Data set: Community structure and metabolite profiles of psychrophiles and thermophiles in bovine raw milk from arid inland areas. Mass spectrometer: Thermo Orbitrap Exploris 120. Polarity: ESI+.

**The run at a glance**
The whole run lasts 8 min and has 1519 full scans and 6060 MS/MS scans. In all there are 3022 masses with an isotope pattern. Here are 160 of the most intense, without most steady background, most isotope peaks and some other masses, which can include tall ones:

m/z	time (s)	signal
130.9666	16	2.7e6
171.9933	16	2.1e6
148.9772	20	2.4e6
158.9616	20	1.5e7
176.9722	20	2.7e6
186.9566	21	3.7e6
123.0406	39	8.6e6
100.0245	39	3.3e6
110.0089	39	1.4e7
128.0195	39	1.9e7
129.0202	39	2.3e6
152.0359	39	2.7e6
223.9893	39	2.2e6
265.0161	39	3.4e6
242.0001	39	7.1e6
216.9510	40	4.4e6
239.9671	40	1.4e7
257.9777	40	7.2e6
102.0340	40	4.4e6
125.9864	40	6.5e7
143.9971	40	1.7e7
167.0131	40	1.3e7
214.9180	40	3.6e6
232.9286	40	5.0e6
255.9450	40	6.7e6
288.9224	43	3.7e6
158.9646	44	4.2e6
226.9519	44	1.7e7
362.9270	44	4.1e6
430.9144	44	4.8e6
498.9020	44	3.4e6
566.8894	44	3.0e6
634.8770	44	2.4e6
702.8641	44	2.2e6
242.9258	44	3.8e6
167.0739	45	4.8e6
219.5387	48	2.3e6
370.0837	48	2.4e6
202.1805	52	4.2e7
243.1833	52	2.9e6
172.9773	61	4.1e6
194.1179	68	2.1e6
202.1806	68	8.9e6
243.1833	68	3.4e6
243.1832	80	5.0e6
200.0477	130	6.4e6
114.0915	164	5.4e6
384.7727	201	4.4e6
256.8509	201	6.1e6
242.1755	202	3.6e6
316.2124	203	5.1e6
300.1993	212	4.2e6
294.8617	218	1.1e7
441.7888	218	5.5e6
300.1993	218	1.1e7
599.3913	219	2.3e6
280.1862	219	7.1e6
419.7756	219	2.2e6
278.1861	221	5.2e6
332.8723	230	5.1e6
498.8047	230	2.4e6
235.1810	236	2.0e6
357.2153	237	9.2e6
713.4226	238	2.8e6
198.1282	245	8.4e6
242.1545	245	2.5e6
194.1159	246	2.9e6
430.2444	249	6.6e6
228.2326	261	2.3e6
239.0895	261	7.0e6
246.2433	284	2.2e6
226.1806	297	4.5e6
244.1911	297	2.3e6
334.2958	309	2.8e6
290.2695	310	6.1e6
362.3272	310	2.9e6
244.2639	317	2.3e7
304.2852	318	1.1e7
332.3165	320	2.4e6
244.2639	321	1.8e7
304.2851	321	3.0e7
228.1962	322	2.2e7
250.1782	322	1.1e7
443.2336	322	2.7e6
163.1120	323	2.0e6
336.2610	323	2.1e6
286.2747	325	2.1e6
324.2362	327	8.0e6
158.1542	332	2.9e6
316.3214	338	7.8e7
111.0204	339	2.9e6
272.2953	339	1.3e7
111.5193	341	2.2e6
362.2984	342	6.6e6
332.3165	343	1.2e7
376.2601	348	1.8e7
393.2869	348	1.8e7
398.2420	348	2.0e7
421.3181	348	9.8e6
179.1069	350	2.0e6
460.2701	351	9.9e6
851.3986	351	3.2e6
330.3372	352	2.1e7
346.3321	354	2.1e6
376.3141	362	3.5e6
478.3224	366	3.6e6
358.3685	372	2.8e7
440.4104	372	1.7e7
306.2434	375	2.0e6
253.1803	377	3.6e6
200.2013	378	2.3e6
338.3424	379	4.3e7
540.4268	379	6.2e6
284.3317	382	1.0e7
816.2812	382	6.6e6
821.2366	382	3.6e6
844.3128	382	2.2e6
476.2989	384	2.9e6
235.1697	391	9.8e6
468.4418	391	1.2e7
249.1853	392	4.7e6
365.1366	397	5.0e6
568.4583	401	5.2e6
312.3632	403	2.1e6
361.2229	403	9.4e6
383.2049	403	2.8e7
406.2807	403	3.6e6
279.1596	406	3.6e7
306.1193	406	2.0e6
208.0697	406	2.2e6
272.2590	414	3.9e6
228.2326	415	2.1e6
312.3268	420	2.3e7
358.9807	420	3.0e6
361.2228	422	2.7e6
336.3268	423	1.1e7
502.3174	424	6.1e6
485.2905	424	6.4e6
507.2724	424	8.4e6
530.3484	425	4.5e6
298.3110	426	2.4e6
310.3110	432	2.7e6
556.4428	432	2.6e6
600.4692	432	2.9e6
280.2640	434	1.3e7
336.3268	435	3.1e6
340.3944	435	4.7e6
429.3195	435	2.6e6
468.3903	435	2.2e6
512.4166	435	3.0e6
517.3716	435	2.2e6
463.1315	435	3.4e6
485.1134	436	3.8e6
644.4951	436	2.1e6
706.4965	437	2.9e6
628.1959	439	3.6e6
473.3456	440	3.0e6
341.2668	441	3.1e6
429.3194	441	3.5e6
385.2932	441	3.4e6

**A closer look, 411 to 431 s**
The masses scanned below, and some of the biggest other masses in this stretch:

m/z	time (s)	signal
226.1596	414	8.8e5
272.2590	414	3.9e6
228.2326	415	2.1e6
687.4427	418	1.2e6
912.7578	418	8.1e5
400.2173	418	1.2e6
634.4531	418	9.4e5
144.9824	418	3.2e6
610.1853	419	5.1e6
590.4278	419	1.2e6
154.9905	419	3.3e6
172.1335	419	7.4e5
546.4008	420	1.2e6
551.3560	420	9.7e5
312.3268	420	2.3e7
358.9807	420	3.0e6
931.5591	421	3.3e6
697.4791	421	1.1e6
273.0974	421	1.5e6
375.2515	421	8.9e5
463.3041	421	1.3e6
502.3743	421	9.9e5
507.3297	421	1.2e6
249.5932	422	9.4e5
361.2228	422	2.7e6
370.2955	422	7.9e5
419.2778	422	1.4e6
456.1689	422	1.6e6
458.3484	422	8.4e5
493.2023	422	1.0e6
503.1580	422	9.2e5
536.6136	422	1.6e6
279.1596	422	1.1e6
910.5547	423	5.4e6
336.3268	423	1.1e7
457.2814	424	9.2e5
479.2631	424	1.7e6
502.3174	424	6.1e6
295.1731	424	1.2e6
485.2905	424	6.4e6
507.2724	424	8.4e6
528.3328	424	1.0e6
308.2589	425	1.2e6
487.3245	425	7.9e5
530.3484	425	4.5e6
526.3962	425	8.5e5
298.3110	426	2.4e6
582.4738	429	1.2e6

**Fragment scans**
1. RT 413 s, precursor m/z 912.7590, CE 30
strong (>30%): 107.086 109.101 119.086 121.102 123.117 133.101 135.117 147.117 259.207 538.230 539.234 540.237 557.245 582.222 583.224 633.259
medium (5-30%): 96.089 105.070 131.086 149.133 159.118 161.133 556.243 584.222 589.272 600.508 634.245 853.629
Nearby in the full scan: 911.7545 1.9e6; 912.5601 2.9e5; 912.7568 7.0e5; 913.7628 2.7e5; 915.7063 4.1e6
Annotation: Tentative composition C57H100NO7+. What was isolated is the M+2 isotope of that ion.

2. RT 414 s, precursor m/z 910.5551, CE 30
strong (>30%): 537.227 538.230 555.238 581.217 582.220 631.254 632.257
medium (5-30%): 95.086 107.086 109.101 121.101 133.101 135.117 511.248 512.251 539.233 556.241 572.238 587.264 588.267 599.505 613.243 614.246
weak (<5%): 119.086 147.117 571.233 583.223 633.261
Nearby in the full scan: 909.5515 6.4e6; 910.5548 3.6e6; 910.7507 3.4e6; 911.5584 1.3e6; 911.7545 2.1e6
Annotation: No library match. Formula: undetermined. Low-mass fragments fit 135.117 C10H15+, 133.101 C10H13+, 121.101 C9H13+, 109.101 C8H13+, 107.086 C8H11+, 95.086 C7H11+.

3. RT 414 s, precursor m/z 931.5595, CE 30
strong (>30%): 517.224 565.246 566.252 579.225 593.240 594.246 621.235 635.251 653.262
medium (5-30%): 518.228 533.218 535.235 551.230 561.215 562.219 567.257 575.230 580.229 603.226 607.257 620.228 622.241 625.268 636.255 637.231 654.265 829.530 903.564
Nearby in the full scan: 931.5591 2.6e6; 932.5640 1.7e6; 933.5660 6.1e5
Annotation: Tentative composition C56H75N4O8+.
Peak formulas, by exact mass: 551.230 = C32H31N4O5+; 561.215 = C33H29N4O5+; 565.246 = C33H33N4O5+; 566.252 = C30H36N3O8+; 575.230 = C34H31N4O5+; 579.225 = C33H31N4O6+; 593.240 = C34H33N4O6+; 603.226 = C35H31N4O6+; 607.257 = C35H35N4O6+; 620.228 = C37H34NO8+; 621.235 = C35H33N4O7+; 625.268 = C35H37N4O7+; 635.251 = C36H35N4O7+; 637.231 = C35H33N4O8+; 653.262 = C36H37N4O8+; 903.564 = C55H75N4O7+ (CO lost)
Structure candidates for C56H74N4O8 [M+H]+, most likely first: 16% C=CC1=C(C)C2=NC1=CC1=NC(=C(CC)C1=CO)C=C1N=C3C(=C1C)C(=O)OC(OC)(C(=O)OC)C3=C1NC(=C2)C(C)C1CCC(=O)OCC=C(C)CCCC(C)CCCC(C)CCCC(C)C; 13% C=CC1=C(C)C2=NC1=CC1=NC(=C(CC)C1=CO)C=C1N=C(C(C(=O)OC)=C1C)C(C(=O)C(=O)OC)=C1NC(=C2)C(C)C1CCC(=O)OCC=C(C)CCCC(C)CCCC(C)CCCC(C)C; 71% not listed

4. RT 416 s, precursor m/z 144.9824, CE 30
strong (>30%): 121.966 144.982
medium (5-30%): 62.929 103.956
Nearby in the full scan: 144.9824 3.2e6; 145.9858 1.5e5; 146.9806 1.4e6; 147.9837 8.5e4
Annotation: Reads as inorganic or metal-containing ion.

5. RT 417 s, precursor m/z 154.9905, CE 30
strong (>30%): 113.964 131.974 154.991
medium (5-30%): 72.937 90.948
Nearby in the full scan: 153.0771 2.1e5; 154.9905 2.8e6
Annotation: Reads as inorganic or metal-containing ion.

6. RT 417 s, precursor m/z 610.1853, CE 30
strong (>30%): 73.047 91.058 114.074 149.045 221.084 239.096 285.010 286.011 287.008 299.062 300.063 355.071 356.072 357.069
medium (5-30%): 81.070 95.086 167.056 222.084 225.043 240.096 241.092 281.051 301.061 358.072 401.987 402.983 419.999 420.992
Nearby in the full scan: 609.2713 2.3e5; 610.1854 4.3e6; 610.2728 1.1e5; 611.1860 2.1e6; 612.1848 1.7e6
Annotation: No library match. Formula: undetermined. Low-mass fragments fit 149.045 C5H9O5+, 95.086 C7H11+, 81.070 C6H9+.

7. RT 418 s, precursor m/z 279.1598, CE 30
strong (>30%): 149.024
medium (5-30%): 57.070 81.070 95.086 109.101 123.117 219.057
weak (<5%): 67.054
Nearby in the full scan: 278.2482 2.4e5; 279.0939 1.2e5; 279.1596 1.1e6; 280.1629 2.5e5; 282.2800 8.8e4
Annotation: C16H22O4, [M+H]+: Dibutyl phthalate or an isomer (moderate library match). C(=O)(OCCCC)c1ccccc1C(=O)OCCCC Ambiguous: Diisobutyl phthalate (CC(C)COC(=O)c1ccccc1C(=O)OCC(C)C) fits too.
Peak formulas, by exact mass: 57.070 = C4H9+; 67.054 = C5H7+; 81.070 = C6H9+; 95.086 = C7H11+; 109.101 = C8H13+; 123.117 = C9H15+; 149.024 = C8H5O3+

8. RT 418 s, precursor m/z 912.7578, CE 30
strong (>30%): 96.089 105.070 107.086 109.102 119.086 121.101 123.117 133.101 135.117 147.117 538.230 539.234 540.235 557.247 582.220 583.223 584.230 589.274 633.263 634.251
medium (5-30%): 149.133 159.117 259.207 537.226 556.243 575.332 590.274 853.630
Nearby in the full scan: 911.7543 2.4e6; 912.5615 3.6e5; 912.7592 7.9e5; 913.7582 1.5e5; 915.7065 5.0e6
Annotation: The ion is C57H100NO7+. What was isolated is the M+2 isotope of that ion.

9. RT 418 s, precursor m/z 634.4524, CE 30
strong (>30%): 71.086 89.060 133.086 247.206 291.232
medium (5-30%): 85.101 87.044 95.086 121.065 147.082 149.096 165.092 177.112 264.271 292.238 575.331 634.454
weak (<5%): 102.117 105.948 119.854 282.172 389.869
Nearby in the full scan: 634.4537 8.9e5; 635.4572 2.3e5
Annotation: Tentative: Nonoxynol-9 (C33H60O10, [M+NH4]+), CCCCCCCCCc1ccc(OCCOCCOCCOCCOCCOCCOCCOCCOCCO)cc1, or a close isomer.
Peak formulas, by exact mass: 71.086 = C5H11+; 85.101 = C6H13+; 87.044 = C4H7O2+; 89.060 = C4H9O2+; 121.065 = C8H9O+; 133.086 = C6H13O3+; 147.082 = C10H11O+; 149.096 = C10H13O+; 165.092 = C10H13O2+; 177.112 = C8H17O4+; 247.206 = C17H27O+; 291.232 = C19H31O2+; 634.454 = C33H64NO10+ (precursor)

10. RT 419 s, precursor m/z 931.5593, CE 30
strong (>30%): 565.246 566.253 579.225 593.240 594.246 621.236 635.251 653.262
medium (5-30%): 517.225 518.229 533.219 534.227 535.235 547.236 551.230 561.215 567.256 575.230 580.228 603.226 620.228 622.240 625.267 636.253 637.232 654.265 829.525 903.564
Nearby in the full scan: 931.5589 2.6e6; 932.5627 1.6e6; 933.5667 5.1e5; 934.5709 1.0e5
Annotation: Tentative composition C56H75N4O8+.
Peak formulas, by exact mass: 551.230 = C32H31N4O5+; 561.215 = C33H29N4O5+; 565.246 = C33H33N4O5+; 566.253 = C33H34N4O5+•; 575.230 = C34H31N4O5+; 579.225 = C33H31N4O6+; 593.240 = C34H33N4O6+; 603.226 = C35H31N4O6+; 620.228 = C37H34NO8+; 621.236 = C35H33N4O7+; 625.267 = C35H37N4O7+; 635.251 = C36H35N4O7+; 637.232 = C35H33N4O8+; 653.262 = C36H37N4O8+; 903.564 = C55H75N4O7+ (CO lost)
Structure candidates for C56H74N4O8 [M+H]+, most likely first: 16% C=CC1=C(C)C2=NC1=CC1=NC(=C(CC)C1=CO)C=C1N=C3C(=C1C)C(=O)OC(OC)(C(=O)OC)C3=C1NC(=C2)C(C)C1CCC(=O)OCC=C(C)CCCC(C)CCCC(C)CCCC(C)C; 13% C=CC1=C(C)C2=NC1=CC1=NC(=C(CC)C1=CO)C=C1N=C(C(C(=O)OC)=C1C)C(C(=O)C(=O)OC)=C1NC(=C2)C(C)C1CCC(=O)OCC=C(C)CCCC(C)CCCC(C)CCCC(C)C; 71% not listed

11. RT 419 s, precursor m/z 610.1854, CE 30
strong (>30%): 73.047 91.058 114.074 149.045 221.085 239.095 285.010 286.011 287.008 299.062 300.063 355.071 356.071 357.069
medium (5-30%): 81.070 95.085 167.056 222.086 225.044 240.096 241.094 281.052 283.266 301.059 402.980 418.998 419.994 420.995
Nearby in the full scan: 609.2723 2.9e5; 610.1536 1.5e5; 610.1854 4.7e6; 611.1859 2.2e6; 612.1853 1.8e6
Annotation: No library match. Formula: undetermined. Low-mass fragments fit 95.085 C7H11+, 81.070 C6H9+.

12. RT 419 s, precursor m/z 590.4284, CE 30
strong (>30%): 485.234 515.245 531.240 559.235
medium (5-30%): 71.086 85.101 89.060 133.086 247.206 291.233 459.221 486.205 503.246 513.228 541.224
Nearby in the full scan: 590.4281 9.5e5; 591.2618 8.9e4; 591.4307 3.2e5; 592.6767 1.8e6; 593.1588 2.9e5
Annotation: The ion is C31H60NO9+. This scan alone may not settle the call. Much of the strong signal is not assigned to this ion.

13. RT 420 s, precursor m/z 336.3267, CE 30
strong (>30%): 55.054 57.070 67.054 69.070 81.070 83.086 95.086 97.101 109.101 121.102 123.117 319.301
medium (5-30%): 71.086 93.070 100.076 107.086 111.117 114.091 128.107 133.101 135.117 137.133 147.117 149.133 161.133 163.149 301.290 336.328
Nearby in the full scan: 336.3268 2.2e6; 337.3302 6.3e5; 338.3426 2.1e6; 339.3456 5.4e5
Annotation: Likely formula C22H41NO ([M+H]+, ion C22H42NO+).
Peak formulas, by exact mass: 55.054 = C4H7+; 57.070 = C4H9+; 67.054 = C5H7+; 69.070 = C5H9+; 71.086 = C5H11+; 81.070 = C6H9+; 83.086 = C6H11+; 93.070 = C7H9+; 95.086 = C7H11+; 97.101 = C7H13+; 100.076 = C5H10NO+; 107.086 = C8H11+; 109.101 = C8H13+; 111.117 = C8H15+; 114.091 = C6H12NO+; 121.102 = C9H13+; 123.117 = C9H15+; 128.107 = C7H14NO+; 133.101 = C10H13+; 135.117 = C10H15+; 137.133 = C10H17+; 147.117 = C11H15+; 149.133 = C11H17+; 161.133 = C12H17+; 163.149 = C12H19+; 301.290 = C22H37+ (H2O + NH3 lost); 319.301 = C22H39O+ (NH3 lost); 336.328 = C22H42NO+ (precursor)

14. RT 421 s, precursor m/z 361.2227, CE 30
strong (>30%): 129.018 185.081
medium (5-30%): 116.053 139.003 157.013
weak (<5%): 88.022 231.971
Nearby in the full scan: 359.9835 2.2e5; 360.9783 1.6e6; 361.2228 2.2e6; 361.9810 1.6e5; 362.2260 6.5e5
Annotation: [M+H]+ of C18H32O7, probably Tributyl citrate, CCCCOC(=O)CC(O)(CC(=O)OCCCC)C(=O)OCCCC.
Peak formulas, by exact mass: 129.018 = C5H5O4+; 157.013 = C6H5O5+; 185.081 = C9H13O4+
Structure candidates for C18H32O7 [M+H]+, most likely first: 80% Tributyl citrate, CCCCOC(=O)CC(O)(CC(=O)OCCCC)C(=O)OCCCC; 5% tris(2-methylpropyl) 2-hydroxypropane-1,2,3-tricarboxylate, CC(C)COC(=O)CC(O)(CC(=O)OCC(C)C)C(=O)OCC(C)C; 15% not listed

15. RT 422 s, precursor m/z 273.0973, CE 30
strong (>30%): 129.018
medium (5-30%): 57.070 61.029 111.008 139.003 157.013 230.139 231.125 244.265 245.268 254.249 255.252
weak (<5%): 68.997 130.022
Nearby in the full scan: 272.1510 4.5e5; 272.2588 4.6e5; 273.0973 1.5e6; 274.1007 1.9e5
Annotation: The ion is C12H17O7+.
Peak formulas, by exact mass: 57.070 = C4H9+; 61.029 = C2H5O2+; 68.997 = C3HO2+; 111.008 = C5H3O3+; 129.018 = C5H5O4+; 157.013 = C6H5O5+

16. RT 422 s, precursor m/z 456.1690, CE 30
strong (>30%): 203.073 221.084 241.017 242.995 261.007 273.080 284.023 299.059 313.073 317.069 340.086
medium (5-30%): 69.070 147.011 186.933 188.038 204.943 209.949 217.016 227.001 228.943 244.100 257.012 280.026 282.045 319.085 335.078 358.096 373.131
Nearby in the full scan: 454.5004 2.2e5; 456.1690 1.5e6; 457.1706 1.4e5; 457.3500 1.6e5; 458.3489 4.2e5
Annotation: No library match. Formula: undetermined. Low-mass fragments fit 69.070 C5H9+.

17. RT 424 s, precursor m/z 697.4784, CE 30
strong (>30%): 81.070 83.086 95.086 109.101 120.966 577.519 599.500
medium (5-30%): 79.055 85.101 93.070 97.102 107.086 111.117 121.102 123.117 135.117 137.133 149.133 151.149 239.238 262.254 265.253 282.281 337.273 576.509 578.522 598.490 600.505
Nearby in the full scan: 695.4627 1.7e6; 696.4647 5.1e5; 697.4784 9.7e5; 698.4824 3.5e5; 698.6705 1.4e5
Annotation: The ion is C37H71NaO8P+. This ion alone may not settle the call.
Peak formulas, by exact mass: 79.055 = C6H7+; 81.070 = C6H9+; 83.086 = C6H11+; 85.101 = C6H13+; 93.070 = C7H9+; 95.086 = C7H11+; 97.102 = C7H13+; 107.086 = C8H11+; 109.101 = C8H13+; 111.117 = C8H15+; 121.102 = C9H13+; 123.117 = C9H15+; 135.117 = C10H15+; 137.133 = C10H17+; 149.133 = C11H17+; 151.149 = C11H19+; 239.238 = C16H31O+; 265.253 = C18H33O+; 577.519 = C35H70NaO4+

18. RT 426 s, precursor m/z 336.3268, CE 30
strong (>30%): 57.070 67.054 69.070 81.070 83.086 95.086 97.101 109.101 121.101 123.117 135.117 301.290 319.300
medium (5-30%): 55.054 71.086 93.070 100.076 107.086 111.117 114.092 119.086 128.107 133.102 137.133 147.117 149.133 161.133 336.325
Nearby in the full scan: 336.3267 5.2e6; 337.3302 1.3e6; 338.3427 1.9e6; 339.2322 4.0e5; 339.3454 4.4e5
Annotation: Likely formula C22H41NO ([M+H]+, ion C22H42NO+).
Peak formulas, by exact mass: 55.054 = C4H7+; 57.070 = C4H9+; 67.054 = C5H7+; 69.070 = C5H9+; 71.086 = C5H11+; 81.070 = C6H9+; 83.086 = C6H11+; 93.070 = C7H9+; 95.086 = C7H11+; 97.101 = C7H13+; 100.076 = C5H10NO+; 107.086 = C8H11+; 109.101 = C8H13+; 111.117 = C8H15+; 114.092 = C6H12NO+; 119.086 = C9H11+; 121.101 = C9H13+; 123.117 = C9H15+; 128.107 = C7H14NO+; 133.102 = C10H13+; 135.117 = C10H15+; 137.133 = C10H17+; 147.117 = C11H15+; 149.133 = C11H17+; 161.133 = C12H17+; 301.290 = C22H37+ (H2O + NH3 lost); 319.300 = C22H39O+ (NH3 lost); 336.325 = C22H42NO+ (precursor)

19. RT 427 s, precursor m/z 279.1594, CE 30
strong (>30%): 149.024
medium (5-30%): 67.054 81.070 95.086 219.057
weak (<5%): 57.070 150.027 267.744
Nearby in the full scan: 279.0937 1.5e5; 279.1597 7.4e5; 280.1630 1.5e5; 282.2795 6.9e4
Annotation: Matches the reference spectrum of Dibutyl phthalate. Formula C16H22O4, ion [M+H]+, structure O=C(OCCCC)c1ccccc1C(=O)OCCCC. Ambiguous: Diisobutyl phthalate (CC(C)COC(=O)c1ccccc1C(=O)OCC(C)C) fits too.
Peak formulas, by exact mass: 57.070 = C4H9+; 67.054 = C5H7+; 81.070 = C6H9+; 95.086 = C7H11+; 149.024 = C8H5O3+

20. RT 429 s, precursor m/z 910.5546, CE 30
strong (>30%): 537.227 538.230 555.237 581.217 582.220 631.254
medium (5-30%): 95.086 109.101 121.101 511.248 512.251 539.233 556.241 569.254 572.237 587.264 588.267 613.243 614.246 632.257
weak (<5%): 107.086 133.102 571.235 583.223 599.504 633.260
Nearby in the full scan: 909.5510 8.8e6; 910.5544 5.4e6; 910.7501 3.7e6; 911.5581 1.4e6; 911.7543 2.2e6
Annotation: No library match. Formula: undetermined. Low-mass fragments fit 121.101 C9H13+, 109.101 C8H13+, 95.086 C7H11+.

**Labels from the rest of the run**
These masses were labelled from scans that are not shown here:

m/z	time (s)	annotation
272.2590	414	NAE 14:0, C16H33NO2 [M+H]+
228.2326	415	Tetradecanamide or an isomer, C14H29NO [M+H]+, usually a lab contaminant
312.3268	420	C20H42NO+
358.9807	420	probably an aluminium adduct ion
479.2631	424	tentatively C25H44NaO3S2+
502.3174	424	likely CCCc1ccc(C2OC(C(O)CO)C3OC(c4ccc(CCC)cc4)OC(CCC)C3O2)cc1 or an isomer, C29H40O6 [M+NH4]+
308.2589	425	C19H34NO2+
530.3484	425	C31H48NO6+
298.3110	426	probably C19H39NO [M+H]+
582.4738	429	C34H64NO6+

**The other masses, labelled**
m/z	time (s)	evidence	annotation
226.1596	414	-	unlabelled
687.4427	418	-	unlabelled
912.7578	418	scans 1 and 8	perhaps an isotope peak of C57H100NO7+
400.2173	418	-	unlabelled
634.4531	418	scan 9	tentatively Nonoxynol-9 or an isomer, C33H60O10 [M+NH4]+, usually a lab contaminant
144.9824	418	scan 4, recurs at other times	probably an inorganic or metal-containing ion (perhaps background, or a peak's tail)
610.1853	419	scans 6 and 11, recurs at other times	unlabelled (perhaps background, or a peak's tail)
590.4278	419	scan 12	probably C31H60NO9+ (the spectrum may be mixed), in a PEG-type series, so probably a contaminant
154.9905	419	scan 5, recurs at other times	probably an inorganic or metal-containing ion (perhaps background, or a peak's tail)
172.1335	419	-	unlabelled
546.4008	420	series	likely an ethoxylated polymer, in a series 44.026 Da apart in neutral mass
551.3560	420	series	likely an ethoxylated polymer, in a series 44.026 Da apart in neutral mass
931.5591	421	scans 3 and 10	tentatively C56H75N4O8+
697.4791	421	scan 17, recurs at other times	probably C37H71NaO8P+ (perhaps background, or a peak's tail)
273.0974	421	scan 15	C12H17O7+
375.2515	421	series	likely an ethoxylated polymer, in a series 44.026 Da apart in neutral mass
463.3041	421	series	likely an ethoxylated polymer, in a series 44.026 Da apart in neutral mass
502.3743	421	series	likely an ethoxylated polymer, in a series 44.026 Da apart in neutral mass
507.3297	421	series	likely an ethoxylated polymer, in a series 44.026 Da apart in neutral mass
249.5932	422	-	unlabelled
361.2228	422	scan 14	likely Tributyl citrate, C18H32O7 [M+H]+, usually a lab contaminant
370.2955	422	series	likely an ethoxylated polymer, in a series 44.026 Da apart in neutral mass
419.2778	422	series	likely an ethoxylated polymer, in a series 44.026 Da apart in neutral mass
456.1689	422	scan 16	unlabelled
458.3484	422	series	likely an ethoxylated polymer, in a series 44.026 Da apart in neutral mass
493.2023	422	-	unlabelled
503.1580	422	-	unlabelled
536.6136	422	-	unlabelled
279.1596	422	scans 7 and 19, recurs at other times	putatively Dibutyl phthalate or an isomer, C16H22O4 [M+H]+, usually a lab contaminant (perhaps background, or a peak's tail)
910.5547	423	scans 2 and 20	unlabelled
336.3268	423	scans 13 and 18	probably C22H41NO [M+H]+
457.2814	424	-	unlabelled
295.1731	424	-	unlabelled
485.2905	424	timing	probably [M+H]+ of the molecule that gives 502.3174 (C29H40O6)
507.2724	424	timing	probably [M+Na]+ of the molecule that gives 502.3174 (C29H40O6)
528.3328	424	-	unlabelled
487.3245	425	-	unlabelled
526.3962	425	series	likely an ethoxylated polymer, in a series 44.026 Da apart in neutral mass

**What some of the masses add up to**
- At 424 s, 3 masses probably come from one molecule, likely CCCc1ccc(C2OC(C(O)CO)C3OC(c4ccc(CCC)cc4)OC(CCC)C3O2)cc1 or an isomer (C29H40O6): 502.3174 [M+NH4]+, 485.2905 [M+H]+ and 507.2724 [M+Na]+.